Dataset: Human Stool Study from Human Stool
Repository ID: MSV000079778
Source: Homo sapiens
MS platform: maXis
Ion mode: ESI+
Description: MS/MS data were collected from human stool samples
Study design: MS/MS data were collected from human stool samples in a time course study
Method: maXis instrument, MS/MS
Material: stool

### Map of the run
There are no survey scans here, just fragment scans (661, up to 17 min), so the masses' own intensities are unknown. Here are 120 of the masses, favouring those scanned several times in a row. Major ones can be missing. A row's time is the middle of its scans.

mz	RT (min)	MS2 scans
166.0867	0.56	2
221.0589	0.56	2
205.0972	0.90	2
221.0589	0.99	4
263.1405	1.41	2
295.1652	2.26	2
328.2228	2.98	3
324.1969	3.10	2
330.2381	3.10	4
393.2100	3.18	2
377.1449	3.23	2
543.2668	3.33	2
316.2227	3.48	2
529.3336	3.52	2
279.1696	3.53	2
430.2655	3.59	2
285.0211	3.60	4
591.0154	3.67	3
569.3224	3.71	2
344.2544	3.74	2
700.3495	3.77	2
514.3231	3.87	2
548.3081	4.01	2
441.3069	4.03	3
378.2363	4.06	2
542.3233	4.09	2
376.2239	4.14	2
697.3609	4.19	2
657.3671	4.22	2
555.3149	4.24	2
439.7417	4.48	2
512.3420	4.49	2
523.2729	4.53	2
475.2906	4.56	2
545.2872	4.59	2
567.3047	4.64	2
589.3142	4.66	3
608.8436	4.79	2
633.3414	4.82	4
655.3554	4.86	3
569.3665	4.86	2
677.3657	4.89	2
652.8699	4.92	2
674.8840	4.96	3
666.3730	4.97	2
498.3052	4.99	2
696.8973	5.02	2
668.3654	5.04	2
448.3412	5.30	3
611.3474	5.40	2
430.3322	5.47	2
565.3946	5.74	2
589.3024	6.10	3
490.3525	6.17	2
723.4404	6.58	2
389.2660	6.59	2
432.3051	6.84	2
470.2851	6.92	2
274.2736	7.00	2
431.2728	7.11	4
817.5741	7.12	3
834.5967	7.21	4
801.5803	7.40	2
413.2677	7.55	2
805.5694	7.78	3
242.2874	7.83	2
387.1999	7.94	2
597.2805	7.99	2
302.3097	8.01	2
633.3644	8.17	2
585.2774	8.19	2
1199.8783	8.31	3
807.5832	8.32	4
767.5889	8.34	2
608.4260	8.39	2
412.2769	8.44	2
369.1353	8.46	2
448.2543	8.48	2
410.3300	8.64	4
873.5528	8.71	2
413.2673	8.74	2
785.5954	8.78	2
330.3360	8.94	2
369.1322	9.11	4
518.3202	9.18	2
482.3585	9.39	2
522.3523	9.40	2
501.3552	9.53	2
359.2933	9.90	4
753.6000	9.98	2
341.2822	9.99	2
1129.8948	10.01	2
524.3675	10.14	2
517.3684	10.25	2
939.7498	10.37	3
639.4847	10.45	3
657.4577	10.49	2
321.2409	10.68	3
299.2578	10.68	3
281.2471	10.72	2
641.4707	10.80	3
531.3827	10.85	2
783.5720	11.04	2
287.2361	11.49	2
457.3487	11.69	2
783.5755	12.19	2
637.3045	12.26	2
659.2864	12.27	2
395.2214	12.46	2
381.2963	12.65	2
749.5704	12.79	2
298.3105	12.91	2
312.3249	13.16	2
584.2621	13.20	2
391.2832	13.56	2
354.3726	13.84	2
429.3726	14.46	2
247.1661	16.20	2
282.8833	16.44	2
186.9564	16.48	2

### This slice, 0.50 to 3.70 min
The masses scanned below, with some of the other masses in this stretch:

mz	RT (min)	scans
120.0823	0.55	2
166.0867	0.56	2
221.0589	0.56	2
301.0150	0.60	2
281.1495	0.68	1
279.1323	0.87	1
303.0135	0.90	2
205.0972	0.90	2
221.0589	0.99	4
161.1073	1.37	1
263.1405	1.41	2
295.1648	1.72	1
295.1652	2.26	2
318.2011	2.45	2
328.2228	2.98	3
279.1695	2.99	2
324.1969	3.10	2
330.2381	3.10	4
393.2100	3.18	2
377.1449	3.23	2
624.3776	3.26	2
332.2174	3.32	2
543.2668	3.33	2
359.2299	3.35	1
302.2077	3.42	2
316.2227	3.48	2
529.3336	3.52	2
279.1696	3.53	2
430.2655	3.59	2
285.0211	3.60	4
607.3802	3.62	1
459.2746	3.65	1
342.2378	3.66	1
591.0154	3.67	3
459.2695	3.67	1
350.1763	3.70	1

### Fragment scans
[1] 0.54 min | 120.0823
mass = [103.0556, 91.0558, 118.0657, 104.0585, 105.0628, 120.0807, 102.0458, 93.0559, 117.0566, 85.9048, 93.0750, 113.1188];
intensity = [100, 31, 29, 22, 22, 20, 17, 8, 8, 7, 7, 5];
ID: Ion formula C8H10N+; adduct and structure open. (p = 1.00).
Peaks: 120.0807 C8H10N+ precursor | 103.0556 C8H7+ (NH3 lost) | 91.0558 C7H7+ (CH3N lost)

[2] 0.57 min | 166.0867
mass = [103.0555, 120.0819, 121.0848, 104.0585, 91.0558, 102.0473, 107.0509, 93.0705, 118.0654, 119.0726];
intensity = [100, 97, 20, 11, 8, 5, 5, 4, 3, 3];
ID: Best structure, with high confidence: Phenylalanine, NC(Cc1ccccc1)C(=O)O (C9H11NO2, [M+H]+). (p = 0.92).
Ranked candidates for C9H11NO2 [M+H]+: Phenylalanine, NC(Cc1ccccc1)C(=O)O, p=0.92 | not listed, p=0.08
Peaks: 120.0819 C8H10N+ phenylalanine immonium | 107.0509 C7H7O+ (C2H5NO lost) | 103.0555 C8H7+ (CH5NO2 lost) | 91.0558 C7H7+ benzyl/tropylium

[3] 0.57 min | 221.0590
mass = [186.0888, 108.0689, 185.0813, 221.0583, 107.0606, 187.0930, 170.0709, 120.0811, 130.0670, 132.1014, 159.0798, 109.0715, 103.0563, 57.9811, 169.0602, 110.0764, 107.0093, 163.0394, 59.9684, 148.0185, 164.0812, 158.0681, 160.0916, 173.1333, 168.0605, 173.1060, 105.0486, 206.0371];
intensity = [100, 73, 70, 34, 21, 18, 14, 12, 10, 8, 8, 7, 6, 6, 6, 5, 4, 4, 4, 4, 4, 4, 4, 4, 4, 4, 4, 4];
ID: Ion C10H10ClN4+, likely [M+H]+ of C10H9ClN4; structure open. (p = 0.92).
Ranked candidates for C10H9ClN4 [M+H]+: 4-N-(6-chloropyridazin-3-yl)benzene-1,4-diamine, Nc1ccc(Nc2ccc(Cl)nn2)cc1, p=0.28 | 4-N-(5-chloropyrimidin-2-yl)benzene-1,4-diamine, Nc1ccc(Nc2ncc(Cl)cn2)cc1, p=0.04 | Nc1ccc(Nc2nccc(Cl)n2)cc1 (in silico), p=0.03 | not listed, p=0.65
Peaks: 221.0583 C10H10ClN4+ precursor | 185.0813 C10H9N4+ (HCl lost) | 170.0709 C10H8N3+ (H2ClN lost) | 130.0670 C9H8N+ (CH2ClN3 lost) | 120.0811 C8H10N+ (C2ClN3 lost) | 107.0606 C6H7N2+ (C4H3ClN2 lost)

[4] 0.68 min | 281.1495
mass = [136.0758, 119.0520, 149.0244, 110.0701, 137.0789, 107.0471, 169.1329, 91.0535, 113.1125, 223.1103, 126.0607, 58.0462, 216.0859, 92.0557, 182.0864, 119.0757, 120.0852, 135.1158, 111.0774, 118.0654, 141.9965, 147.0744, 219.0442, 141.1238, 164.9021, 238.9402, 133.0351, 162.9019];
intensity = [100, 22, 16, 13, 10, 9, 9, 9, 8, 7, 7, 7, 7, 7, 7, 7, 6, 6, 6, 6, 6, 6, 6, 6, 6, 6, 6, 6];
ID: Ion C14H21N2O4+, likely [M+H]+ of C14H20N2O4; structure open. (p = 0.76).
Peaks: 223.1103 C11H15N2O3+ (C3H6O lost) | 169.1329 C9H17N2O+ (C5H4O3 lost) | 149.0244 C8H5O3+ (C6H16N2O lost) | 136.0758 C8H10NO+ (C6H11NO3 lost) | 135.1158 C10H15+ (C4H6N2O4 lost) | 118.0654 C8H8N+ (C6H13NO4 lost) | 107.0471 C2H7N2O3+ (C12H14O lost) | 91.0535 C7H7+ (C7H14N2O4 lost)

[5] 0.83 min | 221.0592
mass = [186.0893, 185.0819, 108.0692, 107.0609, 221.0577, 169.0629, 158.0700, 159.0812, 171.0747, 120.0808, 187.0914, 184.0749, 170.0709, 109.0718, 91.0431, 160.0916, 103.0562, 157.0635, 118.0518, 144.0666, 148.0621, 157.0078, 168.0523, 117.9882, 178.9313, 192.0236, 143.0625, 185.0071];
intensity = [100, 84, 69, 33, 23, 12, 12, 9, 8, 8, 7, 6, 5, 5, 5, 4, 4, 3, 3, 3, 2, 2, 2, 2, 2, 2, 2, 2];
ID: Ion C10H10ClN4+, likely [M+H]+ of C10H9ClN4; structure open. (p = 0.93).
Ranked candidates for C10H9ClN4 [M+H]+: 4-N-(6-chloropyridazin-3-yl)benzene-1,4-diamine, Nc1ccc(Nc2ccc(Cl)nn2)cc1, p=0.29 | 4-N-(5-chloropyrimidin-2-yl)benzene-1,4-diamine, Nc1ccc(Nc2ncc(Cl)cn2)cc1, p=0.04 | Nc1ccc(Nc2nccc(Cl)n2)cc1 (in silico), p=0.03 | not listed, p=0.64
Peaks: 221.0577 C10H10ClN4+ precursor | 185.0819 C10H9N4+ (HCl lost) | 170.0709 C10H8N3+ (H2ClN lost) | 158.0700 C9H8N3+ (CH2ClN lost) | 120.0808 C8H10N+ (C2ClN3 lost) | 107.0609 C6H7N2+ (C4H3ClN2 lost) | 103.0562 C8H7+ (C2H3ClN4 lost)

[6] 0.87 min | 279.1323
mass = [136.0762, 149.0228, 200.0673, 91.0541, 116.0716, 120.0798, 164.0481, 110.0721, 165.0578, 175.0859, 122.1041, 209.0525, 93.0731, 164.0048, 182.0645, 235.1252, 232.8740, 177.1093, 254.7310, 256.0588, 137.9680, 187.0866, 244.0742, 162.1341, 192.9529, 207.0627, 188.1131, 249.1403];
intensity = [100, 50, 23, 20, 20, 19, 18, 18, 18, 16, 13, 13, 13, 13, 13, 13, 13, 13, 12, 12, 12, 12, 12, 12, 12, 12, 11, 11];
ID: Tentative composition C14H19N2O4+. A better scan would help confirm this.

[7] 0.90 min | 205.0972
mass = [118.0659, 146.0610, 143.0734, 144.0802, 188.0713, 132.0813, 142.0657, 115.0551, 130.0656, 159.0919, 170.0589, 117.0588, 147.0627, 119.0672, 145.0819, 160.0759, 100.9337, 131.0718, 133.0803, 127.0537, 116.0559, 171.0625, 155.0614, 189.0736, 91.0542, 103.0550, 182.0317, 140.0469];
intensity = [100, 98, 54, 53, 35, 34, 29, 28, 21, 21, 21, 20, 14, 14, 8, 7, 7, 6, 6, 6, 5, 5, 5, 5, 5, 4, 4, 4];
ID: Likely Tryptophan, NC(Cc1c[nH]c2ccccc12)C(=O)O (C11H12N2O2, [M+H]+). (p = 0.71).
Ranked candidates for C11H12N2O2 [M+H]+: Tryptophan, NC(Cc1c[nH]c2ccccc12)C(=O)O, p=0.71 | not listed, p=0.29
Peaks: 188.0713 C11H10NO2+ (NH3 lost) | 170.0589 C11H8NO+ (H2O + NH3 lost) | 160.0759 C10H10NO+ (CH3NO lost) | 159.0919 C10H11N2+ tryptophan immonium | 155.0614 C10H7N2+ | 146.0610 C9H8NO+ (C2H5NO lost) | 144.0802 C10H10N+ (CH3NO2 lost) | 142.0657 C10H8N+ (CH5NO2 lost) | 132.0813 C9H10N+ (piece *Cc1c[nH]c2ccccc12) | 130.0656 C9H8N+ indolylmethyl (quinolinium) | 127.0537 C10H7+ (CH6N2O2 lost) | 118.0659 C8H8N+ (piece *c1c[nH]c2ccccc12) | 115.0551 C9H7+ (C2H6N2O2 lost) | 91.0542 C7H7+ (C4H6N2O2 lost)

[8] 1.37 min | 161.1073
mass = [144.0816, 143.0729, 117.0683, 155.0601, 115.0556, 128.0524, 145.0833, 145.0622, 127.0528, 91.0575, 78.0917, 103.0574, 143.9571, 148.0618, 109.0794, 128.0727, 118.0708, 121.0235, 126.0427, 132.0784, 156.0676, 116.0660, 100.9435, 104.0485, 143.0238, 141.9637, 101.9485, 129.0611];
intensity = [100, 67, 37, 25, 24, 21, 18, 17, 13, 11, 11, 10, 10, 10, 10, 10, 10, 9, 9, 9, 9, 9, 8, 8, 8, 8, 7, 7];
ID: Likely Tryptamine, NCCc1c[nH]c2ccccc12 (C10H12N2, [M+H]+). (p = 0.79).
Ranked candidates for C10H12N2 [M+H]+: Tryptamine, NCCc1c[nH]c2ccccc12, p=0.79 | not listed, p=0.21
Peaks: 144.0816 C10H10N+ (NH3 lost) | 117.0683 C9H9+ (CH4N2 lost) | 115.0556 C9H7+ (CH6N2 lost) | 104.0485 C7H6N+ (C3H7N lost)

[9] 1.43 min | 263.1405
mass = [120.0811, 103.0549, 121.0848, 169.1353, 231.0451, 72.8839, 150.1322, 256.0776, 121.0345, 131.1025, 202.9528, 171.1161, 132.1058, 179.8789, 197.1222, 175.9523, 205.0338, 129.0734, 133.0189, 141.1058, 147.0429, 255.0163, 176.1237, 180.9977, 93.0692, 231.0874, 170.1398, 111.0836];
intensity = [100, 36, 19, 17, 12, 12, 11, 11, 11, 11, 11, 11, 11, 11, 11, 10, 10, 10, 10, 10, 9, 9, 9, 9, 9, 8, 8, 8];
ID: Tentative composition C14H19N2O3+.

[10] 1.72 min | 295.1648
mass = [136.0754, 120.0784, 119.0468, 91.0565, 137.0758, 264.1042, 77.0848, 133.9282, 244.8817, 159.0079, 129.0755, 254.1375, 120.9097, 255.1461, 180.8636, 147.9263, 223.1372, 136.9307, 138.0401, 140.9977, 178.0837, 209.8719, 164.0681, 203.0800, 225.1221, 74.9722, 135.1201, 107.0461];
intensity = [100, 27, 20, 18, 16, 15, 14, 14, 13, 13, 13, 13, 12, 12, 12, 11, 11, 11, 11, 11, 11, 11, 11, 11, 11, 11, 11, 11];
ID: Tentative composition C15H23N2O4+. Much of the strong signal is not assigned to this ion.

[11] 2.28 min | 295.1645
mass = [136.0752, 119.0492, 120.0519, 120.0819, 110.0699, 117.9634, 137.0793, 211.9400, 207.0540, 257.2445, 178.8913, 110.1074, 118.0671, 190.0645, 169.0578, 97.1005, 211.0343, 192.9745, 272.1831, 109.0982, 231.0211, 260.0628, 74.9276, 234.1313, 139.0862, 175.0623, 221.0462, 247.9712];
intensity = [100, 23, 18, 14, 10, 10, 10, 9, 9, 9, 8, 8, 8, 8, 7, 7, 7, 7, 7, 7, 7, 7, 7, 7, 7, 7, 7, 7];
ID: Tentative composition C15H23N2O4+. (p = 0.79).
Peaks: 139.0862 C7H11N2O+ (C8H12O3 lost) | 136.0752 C8H10NO+ (C7H13NO3 lost) | 120.0819 C8H10N+ (C7H13NO4 lost) | 119.0492 C8H7O+ (C7H16N2O3 lost) | 118.0671 C8H8N+ (C7H15NO4 lost) | 97.1005 C7H13+ (C8H10N2O4 lost)

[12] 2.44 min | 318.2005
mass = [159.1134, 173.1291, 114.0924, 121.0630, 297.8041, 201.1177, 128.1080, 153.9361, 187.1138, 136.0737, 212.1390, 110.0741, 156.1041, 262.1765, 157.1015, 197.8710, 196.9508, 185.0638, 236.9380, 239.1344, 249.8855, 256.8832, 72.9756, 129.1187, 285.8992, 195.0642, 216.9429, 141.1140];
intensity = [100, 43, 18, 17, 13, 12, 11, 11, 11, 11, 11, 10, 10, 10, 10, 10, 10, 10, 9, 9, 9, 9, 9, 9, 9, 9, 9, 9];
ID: Tentative composition C14H28N3O5+. A better scan would help confirm this. (p = 0.77).
Peaks: 262.1765 C11H24N3O4+ (C3H4O lost) | 212.1390 C10H18N3O2+ (C4H10O3 lost) | 187.1138 C13H15O+ | 173.1291 C8H17N2O2+ (C6H11NO3 lost) | 159.1134 C7H15N2O2+ (C7H13NO3 lost) | 157.1015 C12H13+ | 128.1080 C7H14NO+ (C7H14N2O4 lost) | 114.0924 C6H12NO+

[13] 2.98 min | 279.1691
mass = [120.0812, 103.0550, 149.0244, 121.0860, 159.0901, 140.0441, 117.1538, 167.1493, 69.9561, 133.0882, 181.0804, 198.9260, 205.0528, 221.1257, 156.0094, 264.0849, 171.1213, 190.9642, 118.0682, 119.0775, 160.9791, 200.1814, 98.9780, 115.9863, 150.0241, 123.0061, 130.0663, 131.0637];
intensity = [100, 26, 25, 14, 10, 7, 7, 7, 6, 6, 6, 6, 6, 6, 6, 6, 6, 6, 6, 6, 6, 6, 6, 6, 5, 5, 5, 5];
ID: Ion C15H23N2O3+, likely [M+H]+ of C15H22N2O3; structure open. (p = 0.81).
Peaks: 159.0901 C10H11N2+ (C5H12O3 lost) | 149.0244 C8H5O3+ (C7H18N2 lost) | 130.0663 C9H8N+ (C6H15NO3 lost) | 120.0812 C8H10N+ (C7H13NO3 lost) | 103.0550 C8H7+ (C7H16N2O3 lost)

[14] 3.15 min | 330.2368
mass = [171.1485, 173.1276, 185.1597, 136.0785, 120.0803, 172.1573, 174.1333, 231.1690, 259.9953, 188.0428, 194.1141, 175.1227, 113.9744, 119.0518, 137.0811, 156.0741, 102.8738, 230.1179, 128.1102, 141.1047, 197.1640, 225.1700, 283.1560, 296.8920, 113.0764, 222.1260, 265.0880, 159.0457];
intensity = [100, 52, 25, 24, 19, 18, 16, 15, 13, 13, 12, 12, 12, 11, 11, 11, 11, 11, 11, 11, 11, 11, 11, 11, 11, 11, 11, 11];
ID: Tentative composition C16H32N3O4+. A better scan would help confirm this. (p = 0.74).
Ranked candidates for C16H31N3O4 [M+H]+: Val-Val-Ile, CCC(C)C(NC(=O)C(NC(=O)C(N)C(C)C)C(C)C)C(=O)O, p=0.14 | not listed, p=0.86
Peaks: 231.1690 C11H23N2O3+ (C5H9NO lost) | 197.1640 C11H21N2O+ (C5H11NO3 lost) | 194.1141 C6H16N3O4+ (C10H16 lost) | 175.1227 C11H15N2+ | 173.1276 C8H17N2O2+ (C8H15NO2 lost) | 171.1485 C9H19N2O+ (C7H13NO3 lost) | 159.0457 C10H7O2+ | 120.0803 C8H10N+

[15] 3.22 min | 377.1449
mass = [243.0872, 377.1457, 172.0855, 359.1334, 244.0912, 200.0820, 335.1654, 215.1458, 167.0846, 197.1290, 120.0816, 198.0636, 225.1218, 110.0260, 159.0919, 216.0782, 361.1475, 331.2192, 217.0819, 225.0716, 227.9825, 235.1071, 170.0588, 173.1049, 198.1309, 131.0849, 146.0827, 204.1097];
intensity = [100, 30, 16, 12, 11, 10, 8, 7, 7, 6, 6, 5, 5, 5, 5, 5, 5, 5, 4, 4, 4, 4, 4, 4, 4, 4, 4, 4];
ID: Likely Riboflavin, Cc1cc2nc3c(=O)[nH]c(=O)nc-3n(CC(O)C(O)C(O)CO)c2cc1C (C17H20N4O6, [M+H]+). (p = 0.74).
Ranked candidates for C17H20N4O6 [M+H]+: Riboflavin, Cc1cc2nc3c(=O)[nH]c(=O)nc-3n(CC(O)C(O)C(O)CO)c2cc1C, p=0.74 | Cc1cc2nc(-c3nnco3)c(=O)n(CC(O)C(O)C(O)CO)c2cc1C, p=0.07 | Cc1cc2nc3[nH]c(=O)n(CC(O)C(O)C(O)CO)c(=O)c3nc2cc1C, p=0.05 | Cc1cccc2c1nc1c(=O)n(C)c(=O)nc-1n2CC(O)C(O)C(O)CO, p=0.05 | not listed, p=0.09
Peaks: 377.1457 C17H21N4O6+ precursor | 359.1334 C17H19N4O5+ (H2O lost) | 235.1071 C12H15N2O3+ (C5H6N2O3 lost) | 217.0819 C8H13N2O5+ (C9H8N2O lost) | 216.0782 C11H10N3O2+ (C6H11NO4 lost) | 200.0820 C11H10N3O+ (C6H11NO5 lost) | 197.1290 C10H17N2O2+ (C7H4N2O4 lost) | 172.0855 C10H10N3+ | 167.0846 C13H11+ | 159.0919 C10H11N2+ | 120.0816 C8H10N+

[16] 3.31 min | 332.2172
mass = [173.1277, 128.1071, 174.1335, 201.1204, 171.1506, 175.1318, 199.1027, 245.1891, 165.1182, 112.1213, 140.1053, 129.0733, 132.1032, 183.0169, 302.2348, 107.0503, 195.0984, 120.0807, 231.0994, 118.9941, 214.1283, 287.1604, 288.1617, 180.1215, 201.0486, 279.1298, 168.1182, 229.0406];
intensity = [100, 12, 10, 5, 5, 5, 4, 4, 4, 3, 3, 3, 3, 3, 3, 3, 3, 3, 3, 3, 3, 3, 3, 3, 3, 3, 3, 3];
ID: Ion C15H30N3O5+, likely [M+H]+ of C15H29N3O5; structure open. A better scan would help confirm this. (p = 0.89).
Peaks: 173.1277 C8H17N2O2+ (C7H13NO3 lost) | 171.1506 C9H19N2O+ (C6H11NO4 lost) | 128.1071 C7H14NO+

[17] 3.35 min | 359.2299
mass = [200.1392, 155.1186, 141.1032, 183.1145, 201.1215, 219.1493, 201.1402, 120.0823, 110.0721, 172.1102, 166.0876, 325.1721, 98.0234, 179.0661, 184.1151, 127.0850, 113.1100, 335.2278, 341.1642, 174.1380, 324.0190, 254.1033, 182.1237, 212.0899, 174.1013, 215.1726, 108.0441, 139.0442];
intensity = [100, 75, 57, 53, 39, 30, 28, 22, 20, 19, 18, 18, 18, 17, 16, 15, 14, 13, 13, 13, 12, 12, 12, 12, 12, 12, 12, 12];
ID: Ion C16H31N4O5+, likely [M+H]+ of C16H30N4O5; structure open. A better scan would help confirm this. (p = 0.82).
Peaks: 219.1493 C13H19N2O+ | 201.1215 C9H17N2O3+ (C7H14N2O2 lost) | 200.1392 C9H18N3O2+ (C7H13NO3 lost) | 183.1145 C9H15N2O2+ (C7H16N2O3 lost) | 179.0661 C5H11N2O5+ (C11H20N2 lost) | 174.1013 C10H12N3+ | 166.0876 C9H12NO2+ (C7H19N3O3 lost) | 155.1186 C8H15N2O+ | 141.1032 C7H13N2O+ | 127.0850 C6H11N2O+ | 120.0823 C8H10N+ | 110.0721 C5H8N3+ | 108.0441 C6H6NO+ | 98.0234 C4H4NO2+

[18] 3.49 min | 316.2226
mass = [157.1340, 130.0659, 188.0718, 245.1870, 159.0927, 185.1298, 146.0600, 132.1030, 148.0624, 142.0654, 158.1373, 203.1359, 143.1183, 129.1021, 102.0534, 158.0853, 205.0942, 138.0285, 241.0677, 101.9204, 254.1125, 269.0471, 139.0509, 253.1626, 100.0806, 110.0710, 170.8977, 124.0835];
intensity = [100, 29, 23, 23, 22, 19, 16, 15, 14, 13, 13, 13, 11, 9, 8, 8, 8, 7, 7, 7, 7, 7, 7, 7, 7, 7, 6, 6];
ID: Tentative composition C15H30N3O4+. A better scan would help confirm this. (p = 0.68).
Ranked candidates for C15H29N3O4 [M+H]+: Ala-Ile-Ile, CCC(C)C(NC(=O)C(NC(=O)C(C)N)C(C)CC)C(=O)O, p=0.09 | Leu-Ala-Leu, CC(C)CC(N)C(=O)NC(C)C(=O)NC(CC(C)C)C(=O)O, p=0.08 | Ala-Leu-Leu, CC(C)CC(NC(=O)C(CC(C)C)NC(=O)C(C)N)C(=O)O, p=0.08 | Ala-Leu-Ile, CCC(C)C(NC(=O)C(CC(C)C)NC(=O)C(C)N)C(=O)O, p=0.06 | Ala-Ile-Leu, CCC(C)C(NC(=O)C(C)N)C(=O)NC(CC(C)C)C(=O)O, p=0.05 | not listed, p=0.64
Peaks: 245.1870 C12H25N2O3+ (C3H5NO lost) | 185.1298 C9H17N2O2+ (C6H13NO2 lost) | 159.0927 C10H11N2+ | 157.1340 C8H17N2O+ (C7H13NO3 lost) | 146.0600 C9H8NO+ | 143.1183 C7H15N2O+ (C8H15NO3 lost) | 142.0654 C10H8N+ | 139.0509 C6H7N2O2+ | 138.0285 C5H4N3O2+ | 132.1030 C6H14NO2+ (C9H16N2O2 lost) | 130.0659 C9H8N+ | 129.1021 C6H13N2O+ (C9H17NO3 lost) | 110.0710 C5H8N3+ | 102.0534 C4H8NO2+

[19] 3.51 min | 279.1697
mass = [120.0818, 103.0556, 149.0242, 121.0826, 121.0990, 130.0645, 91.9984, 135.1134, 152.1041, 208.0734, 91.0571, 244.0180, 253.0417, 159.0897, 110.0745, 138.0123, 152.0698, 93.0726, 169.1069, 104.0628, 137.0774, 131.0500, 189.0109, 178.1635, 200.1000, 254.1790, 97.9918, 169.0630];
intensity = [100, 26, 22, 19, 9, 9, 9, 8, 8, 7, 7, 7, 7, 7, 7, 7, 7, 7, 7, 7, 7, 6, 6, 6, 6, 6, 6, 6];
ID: Ion formula C15H23N2O3+; adduct and structure open. (p = 0.97).
Peaks: 169.0630 C12H9O+ | 152.0698 C8H10NO2+ (C7H13NO lost) | 149.0242 C8H5O3+ (C7H18N2 lost) | 135.1134 C5H15N2O2+ (C10H8O lost) | 131.0500 C9H7O+ (C6H16N2O2 lost) | 130.0645 C9H8N+ (C6H15NO3 lost) | 121.0990 C4H13N2O2+ (C11H10O lost) | 120.0818 C8H10N+ (C7H13NO3 lost) | 103.0556 C8H7+ (C7H16N2O3 lost)

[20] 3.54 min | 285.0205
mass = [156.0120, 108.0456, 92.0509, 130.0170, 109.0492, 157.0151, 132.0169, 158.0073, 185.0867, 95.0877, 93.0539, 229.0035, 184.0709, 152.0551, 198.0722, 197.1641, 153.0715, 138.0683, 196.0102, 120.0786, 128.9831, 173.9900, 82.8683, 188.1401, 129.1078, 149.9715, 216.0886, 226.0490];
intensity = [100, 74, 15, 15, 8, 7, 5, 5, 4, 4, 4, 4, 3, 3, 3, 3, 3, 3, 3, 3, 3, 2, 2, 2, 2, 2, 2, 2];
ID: Likely Sulfachloropyridazine, Nc1ccc(S(=O)(=O)Nc2ccc(Cl)nn2)cc1 (C10H9ClN4O2S, [M+H]+). (p = 0.87).
Ranked candidates for C10H9ClN4O2S [M+H]+: Sulfachloropyridazine, Nc1ccc(S(=O)(=O)Nc2ccc(Cl)nn2)cc1, p=0.87 | Sulfaclozine, Nc1ccc(S(=O)(=O)Nc2cncc(Cl)n2)cc1, p=0.04 | not listed, p=0.09
Peaks: 156.0120 C6H6NO2S+ (piece *S(=O)(=O)c1ccc(N)cc1) | 130.0170 C4H5ClN3+ (piece *Nc1ccc(Cl)nn1) | 108.0456 C6H6NO+ (C4H4ClN3OS lost) | 92.0509 C6H6N+ (piece *c1ccc(N)cc1)

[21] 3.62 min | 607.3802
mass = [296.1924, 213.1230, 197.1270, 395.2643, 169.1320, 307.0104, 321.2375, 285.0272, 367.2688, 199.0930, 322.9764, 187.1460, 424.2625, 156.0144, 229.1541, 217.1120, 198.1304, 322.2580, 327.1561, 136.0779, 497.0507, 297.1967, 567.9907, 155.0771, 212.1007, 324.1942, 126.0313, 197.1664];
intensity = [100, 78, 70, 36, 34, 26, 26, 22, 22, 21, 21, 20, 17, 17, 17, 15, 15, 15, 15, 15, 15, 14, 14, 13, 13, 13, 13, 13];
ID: [M+H]+ of C30H50N6O7; a weak lead is CC(C)C(NC(=O)C1CCCN1)C(=O)NC(C(=O)NC(C(=O)N1CCCC1C(=O)N1CCCC1C(=O)O)C(C)C)C(C)C or something close to it. (p = 0.50).
Ranked candidates for C30H50N6O7 [M+H]+: CC(C)C(NC(=O)C1CCCN1)C(=O)NC(C(=O)NC(C(=O)N1CCCC1C(=O)N1CCCC1C(=O)O)C(C)C)C(C)C, p=0.40 | not listed, p=0.60
Peaks: 296.1924 C10H26N5O5+ | 229.1541 C11H21N2O3+ | 213.1230 C10H17N2O3+ | 197.1664 C11H21N2O+

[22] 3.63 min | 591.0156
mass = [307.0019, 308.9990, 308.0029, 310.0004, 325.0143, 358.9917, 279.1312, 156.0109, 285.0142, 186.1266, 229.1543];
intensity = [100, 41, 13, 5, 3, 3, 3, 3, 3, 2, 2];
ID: Appears at about the same time as scan 20, and together they fit one molecule, C10H9ClN4O2S, as [M+H]+ there and [2M+Na]+ here. The ion is then C20H18Cl2N8NaO4S2+.

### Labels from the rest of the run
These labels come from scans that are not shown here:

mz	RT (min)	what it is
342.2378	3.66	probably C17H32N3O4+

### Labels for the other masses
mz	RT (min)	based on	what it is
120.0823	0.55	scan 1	C8H10N+
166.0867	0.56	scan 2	Phenylalanine, C9H11NO2 [M+H]+
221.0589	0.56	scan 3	probably C10H9ClN4 [M+H]+
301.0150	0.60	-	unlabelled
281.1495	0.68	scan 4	probably C14H20N2O4 [M+H]+
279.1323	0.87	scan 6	tentatively C14H19N2O4+
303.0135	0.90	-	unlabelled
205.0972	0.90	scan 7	likely Tryptophan, C11H12N2O2 [M+H]+
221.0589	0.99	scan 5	probably C10H9ClN4 [M+H]+
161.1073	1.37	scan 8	likely Tryptamine, C10H12N2 [M+H]+
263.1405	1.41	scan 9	tentatively C14H19N2O3+
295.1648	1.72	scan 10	tentatively C15H23N2O4+ (the spectrum may be mixed)
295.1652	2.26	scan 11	tentatively C15H23N2O4+
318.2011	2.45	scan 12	tentatively C14H28N3O5+
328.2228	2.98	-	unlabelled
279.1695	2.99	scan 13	probably C15H22N2O3 [M+H]+
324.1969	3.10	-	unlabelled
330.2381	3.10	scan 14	tentatively C16H32N3O4+
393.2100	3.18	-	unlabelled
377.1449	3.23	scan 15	likely Riboflavin, C17H20N4O6 [M+H]+
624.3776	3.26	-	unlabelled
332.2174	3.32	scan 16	probably C15H29N3O5 [M+H]+
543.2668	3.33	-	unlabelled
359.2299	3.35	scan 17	probably C16H30N4O5 [M+H]+
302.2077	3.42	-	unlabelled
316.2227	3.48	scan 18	tentatively C15H30N3O4+
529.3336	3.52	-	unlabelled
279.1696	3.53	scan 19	C15H23N2O3+
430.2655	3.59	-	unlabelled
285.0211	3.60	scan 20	likely Sulfachloropyridazine, C10H9ClN4O2S [M+H]+, often an added standard
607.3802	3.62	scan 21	tentatively CC(C)C(NC(=O)C1CCCN1)C(=O)NC(C(=O)NC(C(=O)N1CCCC1C(=O)N1CCCC1C(=O)O)C(C)C)C(C)C or an isomer, C30H50N6O7 [M+H]+
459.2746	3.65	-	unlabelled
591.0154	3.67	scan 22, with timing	probably [2M+Na]+ of the molecule that gives 285.0211 (likely Sulfachloropyridazine), often an added standard
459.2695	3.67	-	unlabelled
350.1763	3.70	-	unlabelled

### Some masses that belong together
- At 3.60 min, 2 masses probably come from one molecule, likely Sulfachloropyridazine (C10H9ClN4O2S), often an added standard: 285.0211 [M+H]+ and 591.0154 [2M+Na]+.